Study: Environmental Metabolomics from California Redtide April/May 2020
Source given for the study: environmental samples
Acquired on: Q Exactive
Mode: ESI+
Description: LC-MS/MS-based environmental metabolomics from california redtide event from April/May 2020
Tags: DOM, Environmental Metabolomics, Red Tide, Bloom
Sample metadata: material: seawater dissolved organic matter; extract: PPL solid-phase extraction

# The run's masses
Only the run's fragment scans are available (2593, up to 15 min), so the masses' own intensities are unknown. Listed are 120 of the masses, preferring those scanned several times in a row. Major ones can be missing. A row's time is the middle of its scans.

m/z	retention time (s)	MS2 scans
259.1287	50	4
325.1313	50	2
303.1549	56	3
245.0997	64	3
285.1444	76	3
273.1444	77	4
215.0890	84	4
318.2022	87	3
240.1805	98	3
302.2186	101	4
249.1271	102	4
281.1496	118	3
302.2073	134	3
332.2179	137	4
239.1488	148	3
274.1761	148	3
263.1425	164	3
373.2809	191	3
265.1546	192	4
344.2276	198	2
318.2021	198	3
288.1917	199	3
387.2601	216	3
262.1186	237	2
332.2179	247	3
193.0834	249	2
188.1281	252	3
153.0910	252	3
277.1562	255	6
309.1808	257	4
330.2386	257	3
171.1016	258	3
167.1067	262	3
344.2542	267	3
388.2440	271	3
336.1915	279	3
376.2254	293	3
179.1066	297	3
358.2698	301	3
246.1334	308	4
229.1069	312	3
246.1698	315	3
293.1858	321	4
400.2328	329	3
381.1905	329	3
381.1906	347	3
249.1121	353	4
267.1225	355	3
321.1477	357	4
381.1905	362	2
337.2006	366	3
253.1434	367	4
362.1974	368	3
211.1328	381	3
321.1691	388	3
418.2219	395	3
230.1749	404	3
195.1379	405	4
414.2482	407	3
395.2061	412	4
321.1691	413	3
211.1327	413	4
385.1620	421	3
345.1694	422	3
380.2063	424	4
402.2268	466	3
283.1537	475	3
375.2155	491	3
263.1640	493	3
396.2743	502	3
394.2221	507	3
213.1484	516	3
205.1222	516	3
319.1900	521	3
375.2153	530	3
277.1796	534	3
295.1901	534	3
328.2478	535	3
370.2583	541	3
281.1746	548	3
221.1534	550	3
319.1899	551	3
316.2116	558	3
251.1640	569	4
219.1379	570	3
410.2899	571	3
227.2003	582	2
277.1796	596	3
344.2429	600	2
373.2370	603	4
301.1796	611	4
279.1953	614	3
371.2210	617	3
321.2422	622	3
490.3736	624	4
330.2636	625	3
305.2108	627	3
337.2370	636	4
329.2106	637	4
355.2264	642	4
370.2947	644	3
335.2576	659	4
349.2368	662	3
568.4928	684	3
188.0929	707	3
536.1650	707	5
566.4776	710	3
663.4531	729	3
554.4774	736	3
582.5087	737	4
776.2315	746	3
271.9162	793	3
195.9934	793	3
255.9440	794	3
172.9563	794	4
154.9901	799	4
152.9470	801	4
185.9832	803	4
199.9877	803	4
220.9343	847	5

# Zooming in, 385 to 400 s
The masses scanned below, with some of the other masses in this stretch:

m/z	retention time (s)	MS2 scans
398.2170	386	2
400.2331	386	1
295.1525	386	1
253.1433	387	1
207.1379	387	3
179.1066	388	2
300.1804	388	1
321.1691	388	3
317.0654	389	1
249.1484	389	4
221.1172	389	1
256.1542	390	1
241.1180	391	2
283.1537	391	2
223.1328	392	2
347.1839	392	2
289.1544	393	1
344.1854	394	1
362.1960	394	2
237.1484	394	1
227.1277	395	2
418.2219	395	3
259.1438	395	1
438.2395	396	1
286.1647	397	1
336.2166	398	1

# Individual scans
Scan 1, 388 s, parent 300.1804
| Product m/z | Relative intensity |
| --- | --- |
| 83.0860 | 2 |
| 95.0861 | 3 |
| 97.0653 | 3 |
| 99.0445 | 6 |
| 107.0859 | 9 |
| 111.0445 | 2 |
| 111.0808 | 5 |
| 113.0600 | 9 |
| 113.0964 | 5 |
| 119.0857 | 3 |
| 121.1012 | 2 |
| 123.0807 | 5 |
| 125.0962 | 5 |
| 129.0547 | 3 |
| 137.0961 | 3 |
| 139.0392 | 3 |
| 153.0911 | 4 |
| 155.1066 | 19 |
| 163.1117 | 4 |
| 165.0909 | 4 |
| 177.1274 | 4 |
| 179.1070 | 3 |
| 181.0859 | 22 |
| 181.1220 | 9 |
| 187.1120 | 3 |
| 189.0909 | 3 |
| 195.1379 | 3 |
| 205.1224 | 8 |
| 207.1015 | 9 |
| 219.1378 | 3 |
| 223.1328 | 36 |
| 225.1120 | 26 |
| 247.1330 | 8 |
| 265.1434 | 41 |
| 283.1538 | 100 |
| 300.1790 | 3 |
Likely formula C15H22O5 ([M+NH4]+, ion C15H26NO5+). (p = 0.99)

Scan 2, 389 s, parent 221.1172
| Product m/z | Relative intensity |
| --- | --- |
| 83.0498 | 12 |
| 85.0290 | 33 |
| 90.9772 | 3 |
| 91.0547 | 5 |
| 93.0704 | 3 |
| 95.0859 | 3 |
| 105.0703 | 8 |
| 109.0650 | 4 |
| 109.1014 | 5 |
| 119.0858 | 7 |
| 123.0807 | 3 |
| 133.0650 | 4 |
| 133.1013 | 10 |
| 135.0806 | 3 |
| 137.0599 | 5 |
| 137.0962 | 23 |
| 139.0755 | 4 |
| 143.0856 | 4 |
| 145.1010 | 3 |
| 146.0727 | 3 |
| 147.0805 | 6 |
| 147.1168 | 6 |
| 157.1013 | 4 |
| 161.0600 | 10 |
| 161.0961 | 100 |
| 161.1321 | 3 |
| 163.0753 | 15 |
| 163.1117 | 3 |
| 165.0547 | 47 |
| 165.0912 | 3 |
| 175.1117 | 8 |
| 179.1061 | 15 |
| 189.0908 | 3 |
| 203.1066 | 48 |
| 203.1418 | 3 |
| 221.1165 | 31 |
The ion is C13H17O3+. (p = 1.00)

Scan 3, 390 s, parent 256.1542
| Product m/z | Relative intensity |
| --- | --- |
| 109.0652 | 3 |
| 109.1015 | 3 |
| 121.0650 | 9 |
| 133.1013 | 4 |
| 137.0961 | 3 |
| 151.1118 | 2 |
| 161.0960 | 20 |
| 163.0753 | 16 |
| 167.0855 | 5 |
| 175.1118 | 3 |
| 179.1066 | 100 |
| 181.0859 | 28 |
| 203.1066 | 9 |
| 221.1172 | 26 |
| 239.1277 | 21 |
Likely formula C13H18O4 ([M+NH4]+, ion C13H22NO4+). (p = 0.99)

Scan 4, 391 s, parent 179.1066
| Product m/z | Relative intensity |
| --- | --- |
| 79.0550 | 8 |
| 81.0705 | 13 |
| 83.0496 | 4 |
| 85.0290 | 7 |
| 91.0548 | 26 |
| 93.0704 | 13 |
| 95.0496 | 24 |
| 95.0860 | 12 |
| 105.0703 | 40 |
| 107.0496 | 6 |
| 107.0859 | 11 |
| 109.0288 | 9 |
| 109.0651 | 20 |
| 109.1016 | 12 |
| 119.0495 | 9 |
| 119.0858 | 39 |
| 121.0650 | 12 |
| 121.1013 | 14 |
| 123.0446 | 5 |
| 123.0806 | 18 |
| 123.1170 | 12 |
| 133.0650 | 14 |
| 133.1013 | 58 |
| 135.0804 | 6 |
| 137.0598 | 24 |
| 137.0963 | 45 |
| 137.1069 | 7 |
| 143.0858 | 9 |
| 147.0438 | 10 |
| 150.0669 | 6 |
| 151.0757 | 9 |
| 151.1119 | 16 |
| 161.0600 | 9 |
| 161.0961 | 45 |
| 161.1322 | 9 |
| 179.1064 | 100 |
The ion is C11H15O2+. (p = 1.00)

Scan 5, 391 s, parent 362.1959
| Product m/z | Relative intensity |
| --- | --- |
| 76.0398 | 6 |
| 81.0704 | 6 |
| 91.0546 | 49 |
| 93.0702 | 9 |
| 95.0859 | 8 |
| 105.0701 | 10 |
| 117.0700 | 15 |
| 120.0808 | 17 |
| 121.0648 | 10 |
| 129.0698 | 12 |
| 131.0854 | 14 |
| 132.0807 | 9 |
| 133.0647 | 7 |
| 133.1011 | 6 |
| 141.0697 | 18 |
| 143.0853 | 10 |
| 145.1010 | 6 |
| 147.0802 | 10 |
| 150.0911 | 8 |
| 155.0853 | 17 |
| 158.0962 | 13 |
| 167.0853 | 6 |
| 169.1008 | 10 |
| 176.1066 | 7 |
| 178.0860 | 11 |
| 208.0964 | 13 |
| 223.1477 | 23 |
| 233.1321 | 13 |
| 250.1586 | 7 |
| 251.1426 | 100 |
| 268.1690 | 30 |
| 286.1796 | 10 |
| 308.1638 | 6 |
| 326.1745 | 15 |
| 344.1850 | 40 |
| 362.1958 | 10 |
The ion is C20H28NO5+. (p = 1.00)

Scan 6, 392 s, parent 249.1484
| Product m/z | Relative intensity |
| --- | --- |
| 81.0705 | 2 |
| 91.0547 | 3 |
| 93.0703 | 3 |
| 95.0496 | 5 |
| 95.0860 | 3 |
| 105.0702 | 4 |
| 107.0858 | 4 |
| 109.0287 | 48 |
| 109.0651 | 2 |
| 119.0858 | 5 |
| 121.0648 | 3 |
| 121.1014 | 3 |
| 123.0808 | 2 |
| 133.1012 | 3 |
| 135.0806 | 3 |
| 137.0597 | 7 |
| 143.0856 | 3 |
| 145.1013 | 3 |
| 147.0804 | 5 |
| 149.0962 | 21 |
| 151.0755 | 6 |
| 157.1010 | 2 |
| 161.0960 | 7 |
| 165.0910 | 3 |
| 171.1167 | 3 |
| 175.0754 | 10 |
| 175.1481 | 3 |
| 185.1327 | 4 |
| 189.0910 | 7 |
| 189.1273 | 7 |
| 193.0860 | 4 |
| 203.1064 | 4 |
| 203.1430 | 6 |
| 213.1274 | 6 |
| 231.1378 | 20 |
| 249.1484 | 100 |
The ion is C15H21O3+. (p = 1.00)

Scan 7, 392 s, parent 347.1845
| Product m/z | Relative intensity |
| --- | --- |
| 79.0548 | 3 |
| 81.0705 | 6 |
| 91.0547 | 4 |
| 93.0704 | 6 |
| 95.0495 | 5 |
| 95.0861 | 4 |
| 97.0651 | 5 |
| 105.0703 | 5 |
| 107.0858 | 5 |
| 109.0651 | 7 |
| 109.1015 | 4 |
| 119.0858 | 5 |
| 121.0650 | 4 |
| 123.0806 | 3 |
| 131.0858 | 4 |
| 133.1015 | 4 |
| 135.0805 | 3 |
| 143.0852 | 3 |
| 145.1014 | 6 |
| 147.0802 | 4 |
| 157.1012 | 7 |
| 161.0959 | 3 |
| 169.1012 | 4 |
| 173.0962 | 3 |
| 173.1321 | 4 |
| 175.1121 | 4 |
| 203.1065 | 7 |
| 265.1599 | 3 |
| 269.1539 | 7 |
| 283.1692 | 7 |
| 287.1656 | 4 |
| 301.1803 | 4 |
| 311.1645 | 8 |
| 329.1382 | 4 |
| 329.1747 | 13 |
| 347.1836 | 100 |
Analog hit: Testololactone | CC12CCC3C(CC=C4CC(=O)CCC43C)C1CCC(=O)O2 | [M+H]+ | delta +43.9898 | +CO2. So [M+H]+ of C20H26O5. The link is tentative.

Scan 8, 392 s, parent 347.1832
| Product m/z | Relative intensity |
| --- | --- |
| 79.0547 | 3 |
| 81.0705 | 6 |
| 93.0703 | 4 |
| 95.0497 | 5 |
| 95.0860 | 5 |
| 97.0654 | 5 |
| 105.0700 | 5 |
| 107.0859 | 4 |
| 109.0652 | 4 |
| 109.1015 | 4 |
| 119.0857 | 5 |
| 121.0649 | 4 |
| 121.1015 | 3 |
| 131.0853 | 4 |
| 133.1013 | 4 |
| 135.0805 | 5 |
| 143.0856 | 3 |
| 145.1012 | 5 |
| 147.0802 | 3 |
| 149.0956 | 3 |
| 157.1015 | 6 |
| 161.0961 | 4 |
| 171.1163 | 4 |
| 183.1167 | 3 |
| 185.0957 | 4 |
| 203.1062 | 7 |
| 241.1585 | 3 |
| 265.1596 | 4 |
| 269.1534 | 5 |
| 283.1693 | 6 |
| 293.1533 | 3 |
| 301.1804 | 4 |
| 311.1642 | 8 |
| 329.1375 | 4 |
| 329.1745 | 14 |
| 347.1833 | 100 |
By mass alone: 157.1015 C12H13+, 119.0857 C9H11+, 105.0700 C8H9+, 95.0860 C7H11+, 81.0705 C6H9+.

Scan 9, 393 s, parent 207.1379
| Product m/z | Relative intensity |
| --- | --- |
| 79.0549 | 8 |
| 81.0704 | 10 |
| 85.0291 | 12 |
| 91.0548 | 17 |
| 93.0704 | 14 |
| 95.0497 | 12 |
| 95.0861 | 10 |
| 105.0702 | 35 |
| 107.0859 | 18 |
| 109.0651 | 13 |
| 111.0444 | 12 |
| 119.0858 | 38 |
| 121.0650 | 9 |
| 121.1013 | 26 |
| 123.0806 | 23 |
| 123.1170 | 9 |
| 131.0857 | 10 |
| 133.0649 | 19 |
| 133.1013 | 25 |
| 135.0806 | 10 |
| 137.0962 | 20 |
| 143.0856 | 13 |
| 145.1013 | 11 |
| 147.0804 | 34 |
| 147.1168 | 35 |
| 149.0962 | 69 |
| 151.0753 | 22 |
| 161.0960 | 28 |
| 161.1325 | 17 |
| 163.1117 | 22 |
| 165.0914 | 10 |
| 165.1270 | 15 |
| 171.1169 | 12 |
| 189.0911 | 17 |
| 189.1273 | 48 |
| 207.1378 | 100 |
The ion is C13H19O2+. (p = 1.00)

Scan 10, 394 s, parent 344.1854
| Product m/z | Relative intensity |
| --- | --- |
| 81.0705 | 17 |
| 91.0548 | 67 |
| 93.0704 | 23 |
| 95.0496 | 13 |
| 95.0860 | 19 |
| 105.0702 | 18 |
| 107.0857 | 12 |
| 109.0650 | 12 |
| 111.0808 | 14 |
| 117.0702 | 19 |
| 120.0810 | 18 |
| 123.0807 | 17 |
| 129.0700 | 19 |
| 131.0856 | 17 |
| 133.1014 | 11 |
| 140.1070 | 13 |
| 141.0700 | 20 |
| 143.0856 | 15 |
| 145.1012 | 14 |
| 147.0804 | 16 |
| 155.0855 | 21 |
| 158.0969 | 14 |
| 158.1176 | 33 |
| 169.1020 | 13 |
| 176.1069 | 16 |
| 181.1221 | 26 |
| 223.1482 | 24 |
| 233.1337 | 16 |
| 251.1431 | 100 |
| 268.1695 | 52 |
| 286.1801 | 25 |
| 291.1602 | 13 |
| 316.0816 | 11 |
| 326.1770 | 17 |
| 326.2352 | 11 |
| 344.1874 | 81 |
The ion is C20H26NO4+. (p = 0.99)

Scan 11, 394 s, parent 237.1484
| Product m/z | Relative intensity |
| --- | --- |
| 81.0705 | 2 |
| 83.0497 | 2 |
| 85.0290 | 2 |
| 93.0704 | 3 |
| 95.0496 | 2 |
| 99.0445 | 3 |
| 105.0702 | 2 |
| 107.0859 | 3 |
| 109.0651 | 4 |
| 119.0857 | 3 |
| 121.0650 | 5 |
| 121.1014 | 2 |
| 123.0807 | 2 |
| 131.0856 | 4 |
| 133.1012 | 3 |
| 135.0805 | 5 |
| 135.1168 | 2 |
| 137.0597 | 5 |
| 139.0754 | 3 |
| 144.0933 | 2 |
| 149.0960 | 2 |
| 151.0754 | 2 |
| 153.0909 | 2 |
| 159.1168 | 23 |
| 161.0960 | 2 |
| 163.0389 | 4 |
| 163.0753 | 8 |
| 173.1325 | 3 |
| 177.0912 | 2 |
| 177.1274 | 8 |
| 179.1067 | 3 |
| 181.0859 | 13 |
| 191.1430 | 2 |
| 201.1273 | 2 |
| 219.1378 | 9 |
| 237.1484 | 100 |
Likely formula C14H20O3 ([M+H]+, ion C14H21O3+). (p = 0.90)

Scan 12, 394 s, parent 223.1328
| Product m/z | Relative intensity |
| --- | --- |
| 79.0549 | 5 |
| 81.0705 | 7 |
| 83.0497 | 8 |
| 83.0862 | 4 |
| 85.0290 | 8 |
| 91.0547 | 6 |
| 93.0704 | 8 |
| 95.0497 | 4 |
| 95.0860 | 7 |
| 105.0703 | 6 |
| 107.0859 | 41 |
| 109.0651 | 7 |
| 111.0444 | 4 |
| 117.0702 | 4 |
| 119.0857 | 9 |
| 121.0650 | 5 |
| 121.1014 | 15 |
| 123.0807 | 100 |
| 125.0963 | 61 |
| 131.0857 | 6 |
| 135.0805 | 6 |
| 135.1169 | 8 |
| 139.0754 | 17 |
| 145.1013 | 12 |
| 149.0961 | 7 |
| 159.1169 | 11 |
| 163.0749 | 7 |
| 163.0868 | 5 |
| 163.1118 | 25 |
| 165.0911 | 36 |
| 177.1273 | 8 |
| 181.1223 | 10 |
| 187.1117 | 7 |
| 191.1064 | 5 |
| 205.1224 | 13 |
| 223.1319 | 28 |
The ion is C13H19O3+. (p = 1.00)

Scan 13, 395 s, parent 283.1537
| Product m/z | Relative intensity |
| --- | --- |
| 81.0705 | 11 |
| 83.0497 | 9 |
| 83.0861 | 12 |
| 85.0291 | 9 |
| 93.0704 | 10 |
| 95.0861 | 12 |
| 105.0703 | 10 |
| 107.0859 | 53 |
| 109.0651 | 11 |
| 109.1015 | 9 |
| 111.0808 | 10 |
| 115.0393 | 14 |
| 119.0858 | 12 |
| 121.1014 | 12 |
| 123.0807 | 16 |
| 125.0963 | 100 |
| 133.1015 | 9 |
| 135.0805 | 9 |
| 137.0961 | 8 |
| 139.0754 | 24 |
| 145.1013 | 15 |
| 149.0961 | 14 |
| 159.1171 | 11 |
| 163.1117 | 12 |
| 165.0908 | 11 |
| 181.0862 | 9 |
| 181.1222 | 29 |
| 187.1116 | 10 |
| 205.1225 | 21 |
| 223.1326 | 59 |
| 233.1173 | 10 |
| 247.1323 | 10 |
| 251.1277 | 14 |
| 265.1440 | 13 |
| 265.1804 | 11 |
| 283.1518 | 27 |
Appears at about the same time as scan 1, and the two masses fit one molecule, C15H22O5, as [M+NH4]+ there and [M+H]+ here. The ion is then C15H23O5+.

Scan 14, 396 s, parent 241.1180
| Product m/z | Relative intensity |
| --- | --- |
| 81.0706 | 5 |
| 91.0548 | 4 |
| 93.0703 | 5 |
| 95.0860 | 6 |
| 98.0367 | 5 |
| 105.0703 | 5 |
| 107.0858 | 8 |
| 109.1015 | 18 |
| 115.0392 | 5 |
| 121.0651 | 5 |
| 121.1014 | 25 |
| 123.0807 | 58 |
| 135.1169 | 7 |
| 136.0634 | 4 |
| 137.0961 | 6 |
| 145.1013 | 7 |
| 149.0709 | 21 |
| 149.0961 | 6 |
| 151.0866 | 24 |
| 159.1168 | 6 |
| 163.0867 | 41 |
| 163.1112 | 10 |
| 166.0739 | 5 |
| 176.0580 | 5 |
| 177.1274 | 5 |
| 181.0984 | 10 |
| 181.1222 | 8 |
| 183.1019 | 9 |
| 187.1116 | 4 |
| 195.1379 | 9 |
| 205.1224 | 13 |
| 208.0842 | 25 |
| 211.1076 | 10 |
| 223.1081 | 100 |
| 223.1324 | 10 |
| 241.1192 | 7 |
Likely formula C11H16N2O4 ([M+H]+, ion C11H17N2O4+). (p = 0.97)

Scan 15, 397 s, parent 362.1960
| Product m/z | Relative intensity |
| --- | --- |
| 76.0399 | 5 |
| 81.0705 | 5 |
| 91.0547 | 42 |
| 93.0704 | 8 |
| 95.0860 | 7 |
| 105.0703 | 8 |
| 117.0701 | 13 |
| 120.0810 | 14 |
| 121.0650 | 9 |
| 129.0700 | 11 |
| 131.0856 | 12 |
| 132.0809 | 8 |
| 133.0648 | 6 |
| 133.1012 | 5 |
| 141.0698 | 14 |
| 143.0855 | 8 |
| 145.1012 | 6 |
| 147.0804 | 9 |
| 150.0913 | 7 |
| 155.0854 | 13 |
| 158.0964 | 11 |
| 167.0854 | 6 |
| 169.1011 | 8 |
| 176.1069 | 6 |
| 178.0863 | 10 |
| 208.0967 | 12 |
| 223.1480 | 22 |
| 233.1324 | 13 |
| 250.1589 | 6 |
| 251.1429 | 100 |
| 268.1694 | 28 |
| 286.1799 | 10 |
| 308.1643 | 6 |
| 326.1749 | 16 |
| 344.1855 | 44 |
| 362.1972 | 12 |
The ion is C20H28NO5+. (p = 1.00)

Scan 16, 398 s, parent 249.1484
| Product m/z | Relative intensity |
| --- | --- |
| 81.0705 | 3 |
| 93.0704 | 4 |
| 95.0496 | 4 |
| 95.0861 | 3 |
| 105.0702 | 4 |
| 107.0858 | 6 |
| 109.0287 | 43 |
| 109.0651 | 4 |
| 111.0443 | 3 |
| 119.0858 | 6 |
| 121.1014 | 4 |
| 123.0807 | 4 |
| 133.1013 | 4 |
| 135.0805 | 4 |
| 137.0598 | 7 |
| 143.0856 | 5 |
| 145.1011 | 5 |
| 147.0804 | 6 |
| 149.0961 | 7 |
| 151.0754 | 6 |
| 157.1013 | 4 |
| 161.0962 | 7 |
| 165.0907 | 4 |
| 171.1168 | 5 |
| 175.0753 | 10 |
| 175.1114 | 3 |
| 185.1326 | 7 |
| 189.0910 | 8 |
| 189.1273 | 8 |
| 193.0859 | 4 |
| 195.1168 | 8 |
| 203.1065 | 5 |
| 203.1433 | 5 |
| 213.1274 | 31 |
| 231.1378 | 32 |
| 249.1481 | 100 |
The ion is C15H21O3+. (p = 1.00)

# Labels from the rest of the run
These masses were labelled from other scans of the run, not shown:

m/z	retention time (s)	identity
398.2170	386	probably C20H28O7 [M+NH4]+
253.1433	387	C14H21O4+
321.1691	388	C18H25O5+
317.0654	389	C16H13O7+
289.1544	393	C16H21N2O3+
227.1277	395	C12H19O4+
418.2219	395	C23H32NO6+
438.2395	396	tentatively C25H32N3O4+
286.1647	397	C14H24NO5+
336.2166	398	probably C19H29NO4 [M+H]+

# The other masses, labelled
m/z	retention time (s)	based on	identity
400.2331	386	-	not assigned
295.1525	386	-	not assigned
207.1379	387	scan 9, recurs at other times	C13H19O2+ (perhaps background, or a peak's tail)
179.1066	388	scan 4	C11H15O2+
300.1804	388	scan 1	probably C15H22O5 [M+NH4]+
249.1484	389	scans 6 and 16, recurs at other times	C15H21O3+ (perhaps background, or a peak's tail)
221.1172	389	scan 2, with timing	probably [M+H-H2O]+ of the molecule that gives 256.1542 (C13H18O4)
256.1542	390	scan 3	probably C13H18O4 [M+NH4]+
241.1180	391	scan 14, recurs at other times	probably C11H16N2O4 [M+H]+ (perhaps background, or a peak's tail)
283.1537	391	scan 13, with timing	probably [M+H]+ of the molecule that gives 300.1804 (C15H22O5)
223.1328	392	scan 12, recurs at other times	C13H19O3+ (perhaps background, or a peak's tail)
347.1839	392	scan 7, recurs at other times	probably C20H26O5 [M+H]+ (perhaps background, or a peak's tail)
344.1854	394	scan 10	C20H26NO4+
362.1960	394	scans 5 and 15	C20H28NO5+
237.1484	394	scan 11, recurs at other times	probably C14H20O3 [M+H]+ (perhaps background, or a peak's tail)
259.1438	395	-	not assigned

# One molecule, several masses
- At 388 s, 2 masses probably come from one molecule, C15H22O5: 300.1804 [M+NH4]+ and 283.1537 [M+H]+.
- At 390 s, 2 masses probably come from one molecule, C13H18O4: 256.1542 [M+NH4]+ and 221.1172 [M+H-H2O]+.